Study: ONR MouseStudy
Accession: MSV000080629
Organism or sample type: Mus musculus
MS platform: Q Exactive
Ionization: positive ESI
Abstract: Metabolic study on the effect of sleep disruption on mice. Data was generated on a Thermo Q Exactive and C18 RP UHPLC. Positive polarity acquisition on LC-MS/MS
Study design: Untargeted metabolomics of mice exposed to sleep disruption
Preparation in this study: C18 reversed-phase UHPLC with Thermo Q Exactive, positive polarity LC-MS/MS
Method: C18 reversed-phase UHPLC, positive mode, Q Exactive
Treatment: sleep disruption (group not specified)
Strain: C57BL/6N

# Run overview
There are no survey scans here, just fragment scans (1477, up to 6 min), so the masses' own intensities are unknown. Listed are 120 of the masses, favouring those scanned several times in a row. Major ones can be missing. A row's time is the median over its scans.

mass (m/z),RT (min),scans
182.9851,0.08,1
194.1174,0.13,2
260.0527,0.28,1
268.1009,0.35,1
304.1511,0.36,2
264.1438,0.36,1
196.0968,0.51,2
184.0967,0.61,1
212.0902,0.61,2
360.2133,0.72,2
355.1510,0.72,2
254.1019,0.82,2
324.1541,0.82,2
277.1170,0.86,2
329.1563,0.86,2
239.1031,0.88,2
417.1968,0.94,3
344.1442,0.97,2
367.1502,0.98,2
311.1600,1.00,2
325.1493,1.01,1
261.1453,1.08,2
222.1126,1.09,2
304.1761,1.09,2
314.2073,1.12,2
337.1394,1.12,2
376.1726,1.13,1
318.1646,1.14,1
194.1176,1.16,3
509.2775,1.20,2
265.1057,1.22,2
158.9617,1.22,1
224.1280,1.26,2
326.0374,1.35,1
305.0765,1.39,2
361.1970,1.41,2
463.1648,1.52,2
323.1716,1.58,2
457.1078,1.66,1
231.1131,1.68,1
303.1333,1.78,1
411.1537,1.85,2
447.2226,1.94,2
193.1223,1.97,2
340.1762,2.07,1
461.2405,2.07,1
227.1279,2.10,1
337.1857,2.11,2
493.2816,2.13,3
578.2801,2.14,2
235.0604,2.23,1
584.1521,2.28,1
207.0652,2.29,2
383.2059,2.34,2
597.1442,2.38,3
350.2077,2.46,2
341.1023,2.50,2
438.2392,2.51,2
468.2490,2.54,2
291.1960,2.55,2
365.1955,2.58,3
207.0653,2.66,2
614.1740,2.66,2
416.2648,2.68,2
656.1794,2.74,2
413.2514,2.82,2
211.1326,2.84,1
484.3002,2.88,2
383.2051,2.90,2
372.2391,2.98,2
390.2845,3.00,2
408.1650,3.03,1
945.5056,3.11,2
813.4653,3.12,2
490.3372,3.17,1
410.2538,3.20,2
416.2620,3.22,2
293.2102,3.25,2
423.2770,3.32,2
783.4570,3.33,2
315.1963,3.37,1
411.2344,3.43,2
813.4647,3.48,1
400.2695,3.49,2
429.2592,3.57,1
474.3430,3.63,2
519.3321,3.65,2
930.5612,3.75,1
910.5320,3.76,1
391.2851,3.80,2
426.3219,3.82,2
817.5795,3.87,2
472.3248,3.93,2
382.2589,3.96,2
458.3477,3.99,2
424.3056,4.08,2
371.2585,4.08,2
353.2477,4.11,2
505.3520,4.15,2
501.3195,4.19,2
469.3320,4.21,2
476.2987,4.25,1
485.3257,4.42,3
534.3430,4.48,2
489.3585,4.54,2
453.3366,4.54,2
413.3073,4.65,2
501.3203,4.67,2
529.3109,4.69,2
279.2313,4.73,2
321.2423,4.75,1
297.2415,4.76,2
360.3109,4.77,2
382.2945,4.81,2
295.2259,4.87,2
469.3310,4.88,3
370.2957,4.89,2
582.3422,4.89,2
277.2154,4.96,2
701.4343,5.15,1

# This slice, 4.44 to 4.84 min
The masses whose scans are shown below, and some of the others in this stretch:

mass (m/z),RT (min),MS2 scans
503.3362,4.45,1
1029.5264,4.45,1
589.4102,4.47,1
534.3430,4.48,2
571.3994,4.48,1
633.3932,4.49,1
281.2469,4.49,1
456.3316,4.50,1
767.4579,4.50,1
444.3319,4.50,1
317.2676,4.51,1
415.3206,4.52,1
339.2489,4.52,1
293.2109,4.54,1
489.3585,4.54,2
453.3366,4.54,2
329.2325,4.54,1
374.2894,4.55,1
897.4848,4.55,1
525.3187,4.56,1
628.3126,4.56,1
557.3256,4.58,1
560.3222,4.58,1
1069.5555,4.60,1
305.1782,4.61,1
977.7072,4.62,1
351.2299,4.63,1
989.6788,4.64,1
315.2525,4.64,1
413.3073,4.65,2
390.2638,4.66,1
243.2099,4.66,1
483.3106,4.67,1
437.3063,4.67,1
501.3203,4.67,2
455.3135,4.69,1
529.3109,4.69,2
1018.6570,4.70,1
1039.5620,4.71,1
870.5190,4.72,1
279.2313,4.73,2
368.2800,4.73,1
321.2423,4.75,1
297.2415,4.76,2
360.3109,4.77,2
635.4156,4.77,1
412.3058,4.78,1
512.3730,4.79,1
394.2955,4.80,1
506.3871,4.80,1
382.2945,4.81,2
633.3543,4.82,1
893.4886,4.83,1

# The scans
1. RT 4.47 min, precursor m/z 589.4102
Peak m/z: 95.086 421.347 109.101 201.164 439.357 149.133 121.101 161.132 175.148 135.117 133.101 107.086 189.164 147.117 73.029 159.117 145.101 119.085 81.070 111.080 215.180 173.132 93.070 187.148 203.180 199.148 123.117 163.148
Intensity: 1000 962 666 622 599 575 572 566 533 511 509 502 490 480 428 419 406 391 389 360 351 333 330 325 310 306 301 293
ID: Ion formula C35H57O7+; adduct and structure open. Class: Prenol lipids.
Annotated peaks:
73.029: C3H5O2+
81.070: C6H9+
93.070: C7H9+
95.086: C7H11+
107.086: C8H11+
109.101: C8H13+
111.080: C7H11O+
119.085: C9H11+
121.101: C9H13+
123.117: C9H15+
133.101: C10H13+
135.117: C10H15+
145.101: C11H13+
147.117: C11H15+
149.133: C11H17+
159.117: C12H15+
161.132: C12H17+
163.148: C12H19+
173.132: C13H17+
175.148: C13H19+
187.148: C14H19+
189.164: C14H21+
199.148: C15H19+
201.164: C15H21+
203.180: C15H23+
215.180: C16H23+
421.347: C30H45O+
439.357: C30H47O2+

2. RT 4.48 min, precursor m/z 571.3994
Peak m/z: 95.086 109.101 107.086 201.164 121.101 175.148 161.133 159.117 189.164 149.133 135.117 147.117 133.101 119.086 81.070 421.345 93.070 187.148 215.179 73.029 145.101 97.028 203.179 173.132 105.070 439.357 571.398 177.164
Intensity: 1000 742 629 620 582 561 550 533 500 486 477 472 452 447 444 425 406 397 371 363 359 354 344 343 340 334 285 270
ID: Ion formula C35H55O6+; adduct and structure open.
Annotated peaks:
73.029: C3H5O2+
81.070: C6H9+
93.070: C7H9+
95.086: C7H11+
97.028: C5H5O2+
105.070: C8H9+
107.086: C8H11+
109.101: C8H13+
119.086: C9H11+
121.101: C9H13+
133.101: C10H13+
135.117: C10H15+
145.101: C11H13+
147.117: C11H15+
149.133: C11H17+
159.117: C12H15+
161.133: C12H17+
173.132: C13H17+
175.148: C13H19+
177.164: C13H21+
187.148: C14H19+
189.164: C14H21+
201.164: C15H21+
203.179: C15H23+
215.179: C16H23+
421.345: C30H45O+
439.357: C30H47O2+
571.398: C35H55O6+ precursor

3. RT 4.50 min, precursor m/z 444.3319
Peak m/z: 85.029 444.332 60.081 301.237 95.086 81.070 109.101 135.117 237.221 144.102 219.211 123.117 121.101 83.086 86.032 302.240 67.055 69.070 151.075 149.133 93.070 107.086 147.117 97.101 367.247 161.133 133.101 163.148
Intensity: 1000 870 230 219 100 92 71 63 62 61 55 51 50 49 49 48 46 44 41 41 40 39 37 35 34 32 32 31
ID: acylcarnitine; CAR 17:1;O2; C24H45NO6; [M+H]+.
Annotated peaks:
60.081: C3H10N+
67.055: C5H7+
69.070: C5H9+
81.070: C6H9+
83.086: C6H11+
85.029: C4H5O2+
95.086: C7H11+
109.101: C8H13+
121.101: C9H13+
123.117: C9H15+
135.117: C10H15+
144.102: C7H14NO2+
149.133: C11H17+
151.075: C9H11O2+
219.211: C16H27+
237.221: C16H29O+
301.237: C17H33O4+
444.332: C24H46NO6+ precursor

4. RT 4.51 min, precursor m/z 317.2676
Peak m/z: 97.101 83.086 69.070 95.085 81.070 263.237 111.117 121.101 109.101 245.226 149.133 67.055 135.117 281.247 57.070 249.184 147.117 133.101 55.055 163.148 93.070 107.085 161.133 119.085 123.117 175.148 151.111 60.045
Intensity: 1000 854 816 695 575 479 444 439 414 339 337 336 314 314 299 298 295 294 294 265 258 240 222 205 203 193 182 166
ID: Likely 9,10-Dihydroxystearic acid, CCCCCCCCC(O)C(O)CCCCCCCC(=O)O or a close isomer (C18H36O4, [M+H]+). Class: Fatty Acyls.
Annotated peaks:
55.055: C4H7+
57.070: C4H9+
67.055: C5H7+
69.070: C5H9+
81.070: C6H9+
83.086: C6H11+
93.070: C7H9+
95.085: C7H11+
97.101: C7H13+
107.085: C8H11+
109.101: C8H13+
111.117: C8H15+
119.085: C9H11+
121.101: C9H13+
123.117: C9H15+
133.101: C10H13+
135.117: C10H15+
147.117: C11H15+
149.133: C11H17+
151.111: C10H15O+
161.133: C12H17+
163.148: C12H19+
245.226: C18H29+
263.237: C18H31O+ (3 H2O lost)
281.247: C18H33O2+ (2 H2O lost)

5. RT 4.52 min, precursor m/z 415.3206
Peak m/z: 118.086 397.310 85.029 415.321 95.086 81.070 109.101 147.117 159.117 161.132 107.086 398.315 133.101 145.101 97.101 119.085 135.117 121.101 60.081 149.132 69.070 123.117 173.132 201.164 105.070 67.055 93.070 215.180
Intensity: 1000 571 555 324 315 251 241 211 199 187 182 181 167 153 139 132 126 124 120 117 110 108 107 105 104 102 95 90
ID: Ion formula C27H43O3+; adduct and structure open. Class: Steroids and steroid derivatives. A better scan would help confirm this.
Annotated peaks:
67.055: C5H7+
69.070: C5H9+
81.070: C6H9+
85.029: C4H5O2+
93.070: C7H9+
95.086: C7H11+
97.101: C7H13+
105.070: C8H9+
107.086: C8H11+
109.101: C8H13+
119.085: C9H11+
121.101: C9H13+
123.117: C9H15+
133.101: C10H13+
135.117: C10H15+
145.101: C11H13+
147.117: C11H15+
149.132: C11H17+
159.117: C12H15+
161.132: C12H17+
173.132: C13H17+
201.164: C15H21+
215.180: C16H23+
397.310: C27H41O2+ (H2O lost)
415.321: C27H43O3+ precursor

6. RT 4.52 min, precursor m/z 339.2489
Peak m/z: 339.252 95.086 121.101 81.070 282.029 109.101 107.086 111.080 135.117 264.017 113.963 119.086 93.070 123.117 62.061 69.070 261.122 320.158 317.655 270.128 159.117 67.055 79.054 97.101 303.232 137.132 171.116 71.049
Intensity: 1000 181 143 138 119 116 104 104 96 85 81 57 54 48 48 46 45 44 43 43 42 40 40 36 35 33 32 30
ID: Elutes with scan 4, and the two masses fit one molecule, C18H36O4, as [M+H]+ there and [M+Na]+ here. Without that clue: Low-mass fragments fit 137.132 C10H17+, 135.117 C10H15+, 123.117 C9H15+, 121.101 C9H13+, 119.086 C9H11+, 109.101 C8H13+, 107.086 C8H11+, 97.101 C7H13+, 95.086 C7H11+, 93.070 C7H9+, 81.070 C6H9+, 79.054 C6H7+, 69.070 C5H9+, 67.055 C5H7+, 62.061 C2H8NO+.

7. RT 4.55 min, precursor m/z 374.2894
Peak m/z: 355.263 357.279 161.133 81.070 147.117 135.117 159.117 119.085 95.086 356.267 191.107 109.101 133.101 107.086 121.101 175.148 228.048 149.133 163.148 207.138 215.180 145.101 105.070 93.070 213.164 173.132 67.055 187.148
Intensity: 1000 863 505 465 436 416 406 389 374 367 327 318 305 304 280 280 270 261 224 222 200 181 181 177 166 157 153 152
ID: Best ion formula, uncertain: C20H40NO5+.
Annotated peaks:
67.055: C5H7+
81.070: C6H9+
93.070: C7H9+
95.086: C7H11+
105.070: C8H9+
107.086: C8H11+
109.101: C8H13+
119.085: C9H11+
121.101: C9H13+
133.101: C10H13+
135.117: C10H15+
145.101: C11H13+
147.117: C11H15+
149.133: C11H17+
159.117: C12H15+
161.133: C12H17+
163.148: C12H19+
173.132: C13H17+
175.148: C13H19+
187.148: C14H19+
191.107: C12H15O2+

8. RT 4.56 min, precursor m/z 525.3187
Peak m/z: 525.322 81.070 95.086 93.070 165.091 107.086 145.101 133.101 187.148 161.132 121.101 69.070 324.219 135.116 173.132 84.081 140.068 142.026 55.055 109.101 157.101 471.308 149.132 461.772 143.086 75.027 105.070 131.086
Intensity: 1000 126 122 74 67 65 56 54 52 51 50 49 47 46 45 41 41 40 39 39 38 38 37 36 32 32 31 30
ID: Low-mass fragments fit 173.132 C13H17+, 161.132 C12H17+, 157.101 C12H13+, 149.132 C11H17+, 145.101 C11H13+, 143.086 C11H11+, 135.116 C10H15+, 133.101 C10H13+, 131.086 C10H11+, 121.101 C9H13+, 109.101 C8H13+, 107.086 C8H11+, 105.070 C8H9+, 95.086 C7H11+, 93.070 C7H9+, 84.081 C5H10N+, 81.070 C6H9+, 69.070 C5H9+, 55.055 C4H7+. Often a marker: 84.081 (lysine or pipecolate immonium); isomers are possible.

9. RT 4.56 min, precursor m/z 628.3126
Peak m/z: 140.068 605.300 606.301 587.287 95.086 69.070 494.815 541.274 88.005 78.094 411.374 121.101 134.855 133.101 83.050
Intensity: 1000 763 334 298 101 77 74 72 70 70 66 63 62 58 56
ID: Low-mass fragments fit 133.101 C10H13+, 121.101 C9H13+, 95.086 C7H11+, 83.050 C5H7O+, 69.070 C5H9+.

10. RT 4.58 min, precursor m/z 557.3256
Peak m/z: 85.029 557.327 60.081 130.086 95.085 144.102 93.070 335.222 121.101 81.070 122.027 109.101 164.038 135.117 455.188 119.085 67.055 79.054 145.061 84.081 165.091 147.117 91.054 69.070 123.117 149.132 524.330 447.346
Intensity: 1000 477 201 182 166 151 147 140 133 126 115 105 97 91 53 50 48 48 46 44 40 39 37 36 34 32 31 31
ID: Low-mass fragments fit 135.117 C10H15+, 121.101 C9H13+, 119.085 C9H11+, 109.101 C8H13+, 95.085 C7H11+, 93.070 C7H9+, 85.029 C4H5O2+, 81.070 C6H9+, 60.081 C3H10N+. Often a marker: 85.029 (the acylcarnitine marker); isomers are possible. Formula candidates: C28H49N2O7S+, score 0.11.

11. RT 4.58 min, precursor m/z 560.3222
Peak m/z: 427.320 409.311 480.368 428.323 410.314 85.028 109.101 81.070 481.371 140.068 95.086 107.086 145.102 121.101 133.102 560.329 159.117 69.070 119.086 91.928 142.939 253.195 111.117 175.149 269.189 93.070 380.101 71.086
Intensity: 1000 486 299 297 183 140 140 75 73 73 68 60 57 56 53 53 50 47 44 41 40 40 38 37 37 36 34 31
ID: Ion formula C28H50NO8S+; adduct and structure open.

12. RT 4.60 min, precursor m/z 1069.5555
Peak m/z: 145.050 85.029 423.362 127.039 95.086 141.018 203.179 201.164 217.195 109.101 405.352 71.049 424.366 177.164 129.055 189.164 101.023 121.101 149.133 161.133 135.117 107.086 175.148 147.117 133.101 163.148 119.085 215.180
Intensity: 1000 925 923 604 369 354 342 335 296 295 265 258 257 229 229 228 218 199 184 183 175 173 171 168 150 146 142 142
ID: Likely Soyasaponin bg, CC1=C(O)C(=O)CC(OC2CC(C)(C)CC3C4=CCC5C6(C)CCC(OC7OC(C(=O)O)C(O)C(O)C7OC7OC(CO)C(O)C(O)C7OC7OC(C)C(O)C(O)C7O)C(C)(CO)C6CCC5(C)C4(C)CCC23C)O1 or a close isomer (C54H84O21, [M+H]+).
Possible structures (probability):
Soyasaponin bg, CC1=C(O)C(=O)CC(OC2CC(C)(C)CC3C4=CCC5C6(C)CCC(OC7OC(C(=O)O)C(O)C(O)C7OC7OC(CO)C(O)C(O)C7OC7OC(C)C(O)C(O)C7O)C(C)(CO)C6CCC5(C)C4(C)CCC23C)O1 as [M+H]+, p=0.21
Primulic acid, CC1OC(OC2C(OC3CCC4(C)C(CCC5(C)C4CC=C4C6CC(C)(C)CCC6(CO)C(O)CC45C)C3(C)C)OC(C(=O)O)C(OC3OC(COC4OC(CO)C(O)C(O)C4O)C(O)C(O)C3O)C2O)C(O)C(O)C1O as [M+H-2H2O]+, p=0.03
something else, p=0.76
Annotated peaks:
71.049: C4H7O+
85.029: C4H5O2+
95.086: C7H11+
101.023: C4H5O3+
107.086: C8H11+
109.101: C8H13+
119.085: C9H11+
121.101: C9H13+
127.039: C6H7O3+
129.055: C6H9O3+
133.101: C10H13+
135.117: C10H15+
141.018: C6H5O4+
145.050: C6H9O4+
147.117: C11H15+
149.133: C11H17+
161.133: C12H17+
163.148: C12H19+
175.148: C13H19+
177.164: C13H21+
189.164: C14H21+
201.164: C15H21+
203.179: C15H23+
215.180: C16H23+
217.195: C16H25+
405.352: C30H45+
423.362: C30H47O+

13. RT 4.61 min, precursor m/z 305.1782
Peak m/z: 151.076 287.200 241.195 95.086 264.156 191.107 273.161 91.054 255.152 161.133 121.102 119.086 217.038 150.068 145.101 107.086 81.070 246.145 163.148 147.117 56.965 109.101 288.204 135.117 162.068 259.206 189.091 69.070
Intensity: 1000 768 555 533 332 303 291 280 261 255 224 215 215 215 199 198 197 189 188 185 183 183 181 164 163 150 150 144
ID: Low-mass fragments fit 163.148 C12H19+, 161.133 C12H17+, 147.117 C11H15+, 145.101 C11H13+, 135.117 C10H15+, 121.102 C9H13+, 119.086 C9H11+, 109.101 C8H13+, 107.086 C8H11+, 95.086 C7H11+, 91.054 C7H7+, 81.070 C6H9+, 69.070 C5H9+. Often a marker: 91.054 (benzyl or tropylium); isomers are possible.

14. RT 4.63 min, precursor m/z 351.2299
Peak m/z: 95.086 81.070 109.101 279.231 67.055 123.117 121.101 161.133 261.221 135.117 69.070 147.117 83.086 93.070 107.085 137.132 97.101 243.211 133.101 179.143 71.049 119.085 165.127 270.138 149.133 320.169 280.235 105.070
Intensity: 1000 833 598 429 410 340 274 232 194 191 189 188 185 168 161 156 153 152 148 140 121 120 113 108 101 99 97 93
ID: Best ion formula, uncertain: C24H31O2+. May be an in-source fragment.
Annotated peaks:
67.055: C5H7+
69.070: C5H9+
71.049: C4H7O+
81.070: C6H9+
83.086: C6H11+
93.070: C7H9+
95.086: C7H11+
97.101: C7H13+
105.070: C8H9+
107.085: C8H11+
109.101: C8H13+
119.085: C9H11+
121.101: C9H13+
123.117: C9H15+
133.101: C10H13+
135.117: C10H15+
137.132: C10H17+
147.117: C11H15+
149.133: C11H17+
161.133: C12H17+
165.127: C11H17O+
179.143: C12H19O+
243.211: C18H27+

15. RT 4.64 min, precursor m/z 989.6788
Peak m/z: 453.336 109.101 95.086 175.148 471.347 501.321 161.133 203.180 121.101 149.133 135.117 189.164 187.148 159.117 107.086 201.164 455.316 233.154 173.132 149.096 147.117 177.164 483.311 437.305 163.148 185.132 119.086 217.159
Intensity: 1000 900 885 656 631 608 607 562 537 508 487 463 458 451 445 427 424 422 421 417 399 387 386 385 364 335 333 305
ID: Low-mass fragments fit 173.132 C13H17+, 163.148 C12H19+, 161.133 C12H17+, 159.117 C12H15+, 149.133 C11H17+, 147.117 C11H15+, 135.117 C10H15+, 121.101 C9H13+, 119.086 C9H11+, 109.101 C8H13+, 107.086 C8H11+, 95.086 C7H11+.

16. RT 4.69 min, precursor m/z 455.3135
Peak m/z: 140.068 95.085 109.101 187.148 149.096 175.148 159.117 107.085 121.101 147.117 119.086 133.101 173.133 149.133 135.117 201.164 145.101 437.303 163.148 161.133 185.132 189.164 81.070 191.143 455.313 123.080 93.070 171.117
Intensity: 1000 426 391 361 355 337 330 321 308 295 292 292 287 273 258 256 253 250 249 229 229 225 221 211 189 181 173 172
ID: Ion formula C29H43O4+; adduct and structure open.
Annotated peaks:
81.070: C6H9+
93.070: C7H9+
95.085: C7H11+
107.085: C8H11+
109.101: C8H13+
119.086: C9H11+
121.101: C9H13+
123.080: C8H11O+
133.101: C10H13+
135.117: C10H15+
145.101: C11H13+
147.117: C11H15+
149.096: C10H13O+
149.133: C11H17+
159.117: C12H15+
161.133: C12H17+
163.148: C12H19+
171.117: C13H15+
173.133: C13H17+
175.148: C13H19+
185.132: C14H17+
187.148: C14H19+
189.164: C14H21+
191.143: C13H19O+
201.164: C15H21+
437.303: C29H41O3+ (H2O lost)
455.313: C29H43O4+ precursor

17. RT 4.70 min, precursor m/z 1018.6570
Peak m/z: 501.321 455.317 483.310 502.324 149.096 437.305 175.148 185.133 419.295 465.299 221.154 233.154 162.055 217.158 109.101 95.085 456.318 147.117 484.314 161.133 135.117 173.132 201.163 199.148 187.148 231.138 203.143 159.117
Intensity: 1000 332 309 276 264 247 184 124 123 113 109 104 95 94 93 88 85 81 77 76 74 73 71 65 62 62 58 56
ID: Ion C60H92NO12+, likely [2M+NH4]+ of C30H44O6; structure open. This ion alone may not settle the call.
Annotated peaks:
95.085: C7H11+
109.101: C8H13+
135.117: C10H15+
147.117: C11H15+
149.096: C10H13O+
159.117: C12H15+
161.133: C12H17+
162.055: C9H8NO2+
173.132: C13H17+
175.148: C13H19+
185.133: C14H17+
187.148: C14H19+
199.148: C15H19+
201.163: C15H21+
203.143: C14H19O+
217.158: C15H21O+
221.154: C14H21O2+
231.138: C15H19O2+
233.154: C15H21O2+
419.295: C29H39O2+
437.305: C29H41O3+
455.317: C29H43O4+
465.299: C30H41O4+
483.310: C30H43O5+
501.321: C30H45O6+

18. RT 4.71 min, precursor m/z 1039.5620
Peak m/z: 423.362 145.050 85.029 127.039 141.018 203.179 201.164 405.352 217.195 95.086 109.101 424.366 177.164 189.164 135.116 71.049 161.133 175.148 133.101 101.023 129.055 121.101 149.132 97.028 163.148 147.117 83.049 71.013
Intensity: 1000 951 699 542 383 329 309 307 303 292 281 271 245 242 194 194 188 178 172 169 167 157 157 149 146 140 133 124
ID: Low-mass fragments fit 163.148 C12H19+, 161.133 C12H17+, 149.132 C11H17+, 147.117 C11H15+, 135.116 C10H15+, 133.101 C10H13+, 121.101 C9H13+, 109.101 C8H13+, 101.023 C4H5O3+, 95.086 C7H11+, 85.029 C4H5O2+, 71.049 C4H7O+, 71.013 C3H3O2+.

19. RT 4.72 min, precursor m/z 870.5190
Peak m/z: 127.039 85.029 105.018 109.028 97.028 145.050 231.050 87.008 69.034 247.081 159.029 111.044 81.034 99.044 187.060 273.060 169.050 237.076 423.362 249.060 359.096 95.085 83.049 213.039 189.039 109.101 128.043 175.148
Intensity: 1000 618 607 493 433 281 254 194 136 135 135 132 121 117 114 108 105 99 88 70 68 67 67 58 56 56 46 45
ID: Ion C45H76NO15+, likely [M+NH4]+ of C45H72O15; structure open. Class: Prenol lipids. A better scan would help confirm this.
Annotated peaks:
69.034: C4H5O+
81.034: C5H5O+
83.049: C5H7O+
85.029: C4H5O2+
87.008: C3H3O3+
95.085: C7H11+
97.028: C5H5O2+
99.044: C5H7O2+
105.018: C3H5O4+
109.028: C6H5O2+
109.101: C8H13+
111.044: C6H7O2+
127.039: C6H7O3+
145.050: C6H9O4+
159.029: C6H7O5+
169.050: C8H9O4+
175.148: C13H19+
187.060: C8H11O5+
189.039: C7H9O6+
213.039: C9H9O6+
231.050: C9H11O7+
237.076: C12H13O5+
247.081: C10H15O7+
249.060: C9H13O8+
273.060: C11H13O8+
359.096: C15H19O10+
423.362: C30H47O+

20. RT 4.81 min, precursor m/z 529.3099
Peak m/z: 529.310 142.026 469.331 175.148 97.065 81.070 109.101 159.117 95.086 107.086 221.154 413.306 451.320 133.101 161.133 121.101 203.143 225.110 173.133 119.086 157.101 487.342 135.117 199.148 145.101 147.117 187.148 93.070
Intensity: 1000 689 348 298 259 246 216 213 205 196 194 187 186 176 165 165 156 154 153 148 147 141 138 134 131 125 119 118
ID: Low-mass fragments fit 173.133 C13H17+, 161.133 C12H17+, 159.117 C12H15+, 157.101 C12H13+, 147.117 C11H15+, 145.101 C11H13+, 135.117 C10H15+, 133.101 C10H13+, 121.101 C9H13+, 119.086 C9H11+, 109.101 C8H13+, 107.086 C8H11+, 95.086 C7H11+, 93.070 C7H9+, 81.070 C6H9+. Formula candidates: C30H45N2O4S+, score 0.29.

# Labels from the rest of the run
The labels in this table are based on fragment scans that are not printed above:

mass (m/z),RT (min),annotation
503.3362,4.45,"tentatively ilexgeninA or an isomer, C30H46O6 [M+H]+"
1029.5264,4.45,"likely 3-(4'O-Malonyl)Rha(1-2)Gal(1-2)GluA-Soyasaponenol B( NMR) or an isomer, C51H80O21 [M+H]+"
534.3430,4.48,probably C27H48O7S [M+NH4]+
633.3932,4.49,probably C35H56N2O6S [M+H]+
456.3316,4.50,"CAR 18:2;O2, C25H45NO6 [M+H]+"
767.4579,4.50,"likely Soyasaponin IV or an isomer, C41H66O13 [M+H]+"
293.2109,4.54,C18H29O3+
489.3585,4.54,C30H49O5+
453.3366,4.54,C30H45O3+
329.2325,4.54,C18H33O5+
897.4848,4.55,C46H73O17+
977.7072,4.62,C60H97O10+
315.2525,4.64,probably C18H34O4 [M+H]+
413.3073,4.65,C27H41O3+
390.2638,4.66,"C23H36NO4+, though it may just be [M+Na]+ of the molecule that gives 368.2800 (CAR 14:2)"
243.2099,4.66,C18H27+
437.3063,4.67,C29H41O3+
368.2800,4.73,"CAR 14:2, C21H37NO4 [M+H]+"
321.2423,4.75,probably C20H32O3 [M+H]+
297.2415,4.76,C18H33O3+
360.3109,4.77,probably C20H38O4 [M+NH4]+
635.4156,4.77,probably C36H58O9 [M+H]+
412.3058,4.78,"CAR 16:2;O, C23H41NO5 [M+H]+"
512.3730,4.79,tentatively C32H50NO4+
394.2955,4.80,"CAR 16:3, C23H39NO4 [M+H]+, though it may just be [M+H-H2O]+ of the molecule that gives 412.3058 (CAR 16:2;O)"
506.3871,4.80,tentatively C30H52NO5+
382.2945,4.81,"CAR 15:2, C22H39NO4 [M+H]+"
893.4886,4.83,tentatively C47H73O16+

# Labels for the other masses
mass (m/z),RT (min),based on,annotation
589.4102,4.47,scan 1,C35H57O7+
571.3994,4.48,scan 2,C35H55O6+
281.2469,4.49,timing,"probably [M+H-2H2O]+ of the molecule that gives 317.2676 (likely 9,10-Dihydroxystearic acid or an isomer)"
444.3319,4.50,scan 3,"CAR 17:1;O2, C24H45NO6 [M+H]+"
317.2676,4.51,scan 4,"likely 9,10-Dihydroxystearic acid or an isomer, C18H36O4 [M+H]+"
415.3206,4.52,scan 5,probably C27H43O3+
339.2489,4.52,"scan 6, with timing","probably [M+Na]+ of the molecule that gives 317.2676 (likely 9,10-Dihydroxystearic acid or an isomer)"
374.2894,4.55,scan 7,tentatively C20H40NO5+
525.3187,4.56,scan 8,unknown
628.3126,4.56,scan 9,unknown
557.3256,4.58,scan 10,unknown
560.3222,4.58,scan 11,probably C28H50NO8S+
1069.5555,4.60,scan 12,"likely Soyasaponin bg or an isomer, C54H84O21 [M+H]+"
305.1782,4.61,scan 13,unknown
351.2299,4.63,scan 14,tentatively C24H31O2+
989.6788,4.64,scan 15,unknown
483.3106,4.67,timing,probably [M+H-H2O]+ of the molecule that gives 1018.6570 (C30H44O6)
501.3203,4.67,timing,probably [M+H]+ of the molecule that gives 1018.6570 (C30H44O6)
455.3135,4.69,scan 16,C29H43O4+
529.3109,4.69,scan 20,unknown
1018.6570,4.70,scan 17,probably C30H44O6 [2M+NH4]+
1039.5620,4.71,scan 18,unknown
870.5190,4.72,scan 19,probably C45H72O15 [M+NH4]+
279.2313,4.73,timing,probably [M+H-2H2O]+ of the molecule that gives 315.2525 (C18H34O4)
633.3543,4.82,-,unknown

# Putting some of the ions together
- At 4.51 min, 3 masses probably come from one molecule, likely 9,10-Dihydroxystearic acid or an isomer (C18H36O4): 317.2676 [M+H]+, 339.2489 [M+Na]+ and 281.2469 [M+H-2H2O]+.
- At 4.64 min, 2 masses probably come from one molecule, C18H34O4: 315.2525 [M+H]+ and 279.2313 [M+H-2H2O]+.
- At 4.70 min, 3 masses probably come from one molecule, C30H44O6: 1018.6570 [2M+NH4]+, 501.3203 [M+H]+ and 483.3106 [M+H-H2O]+.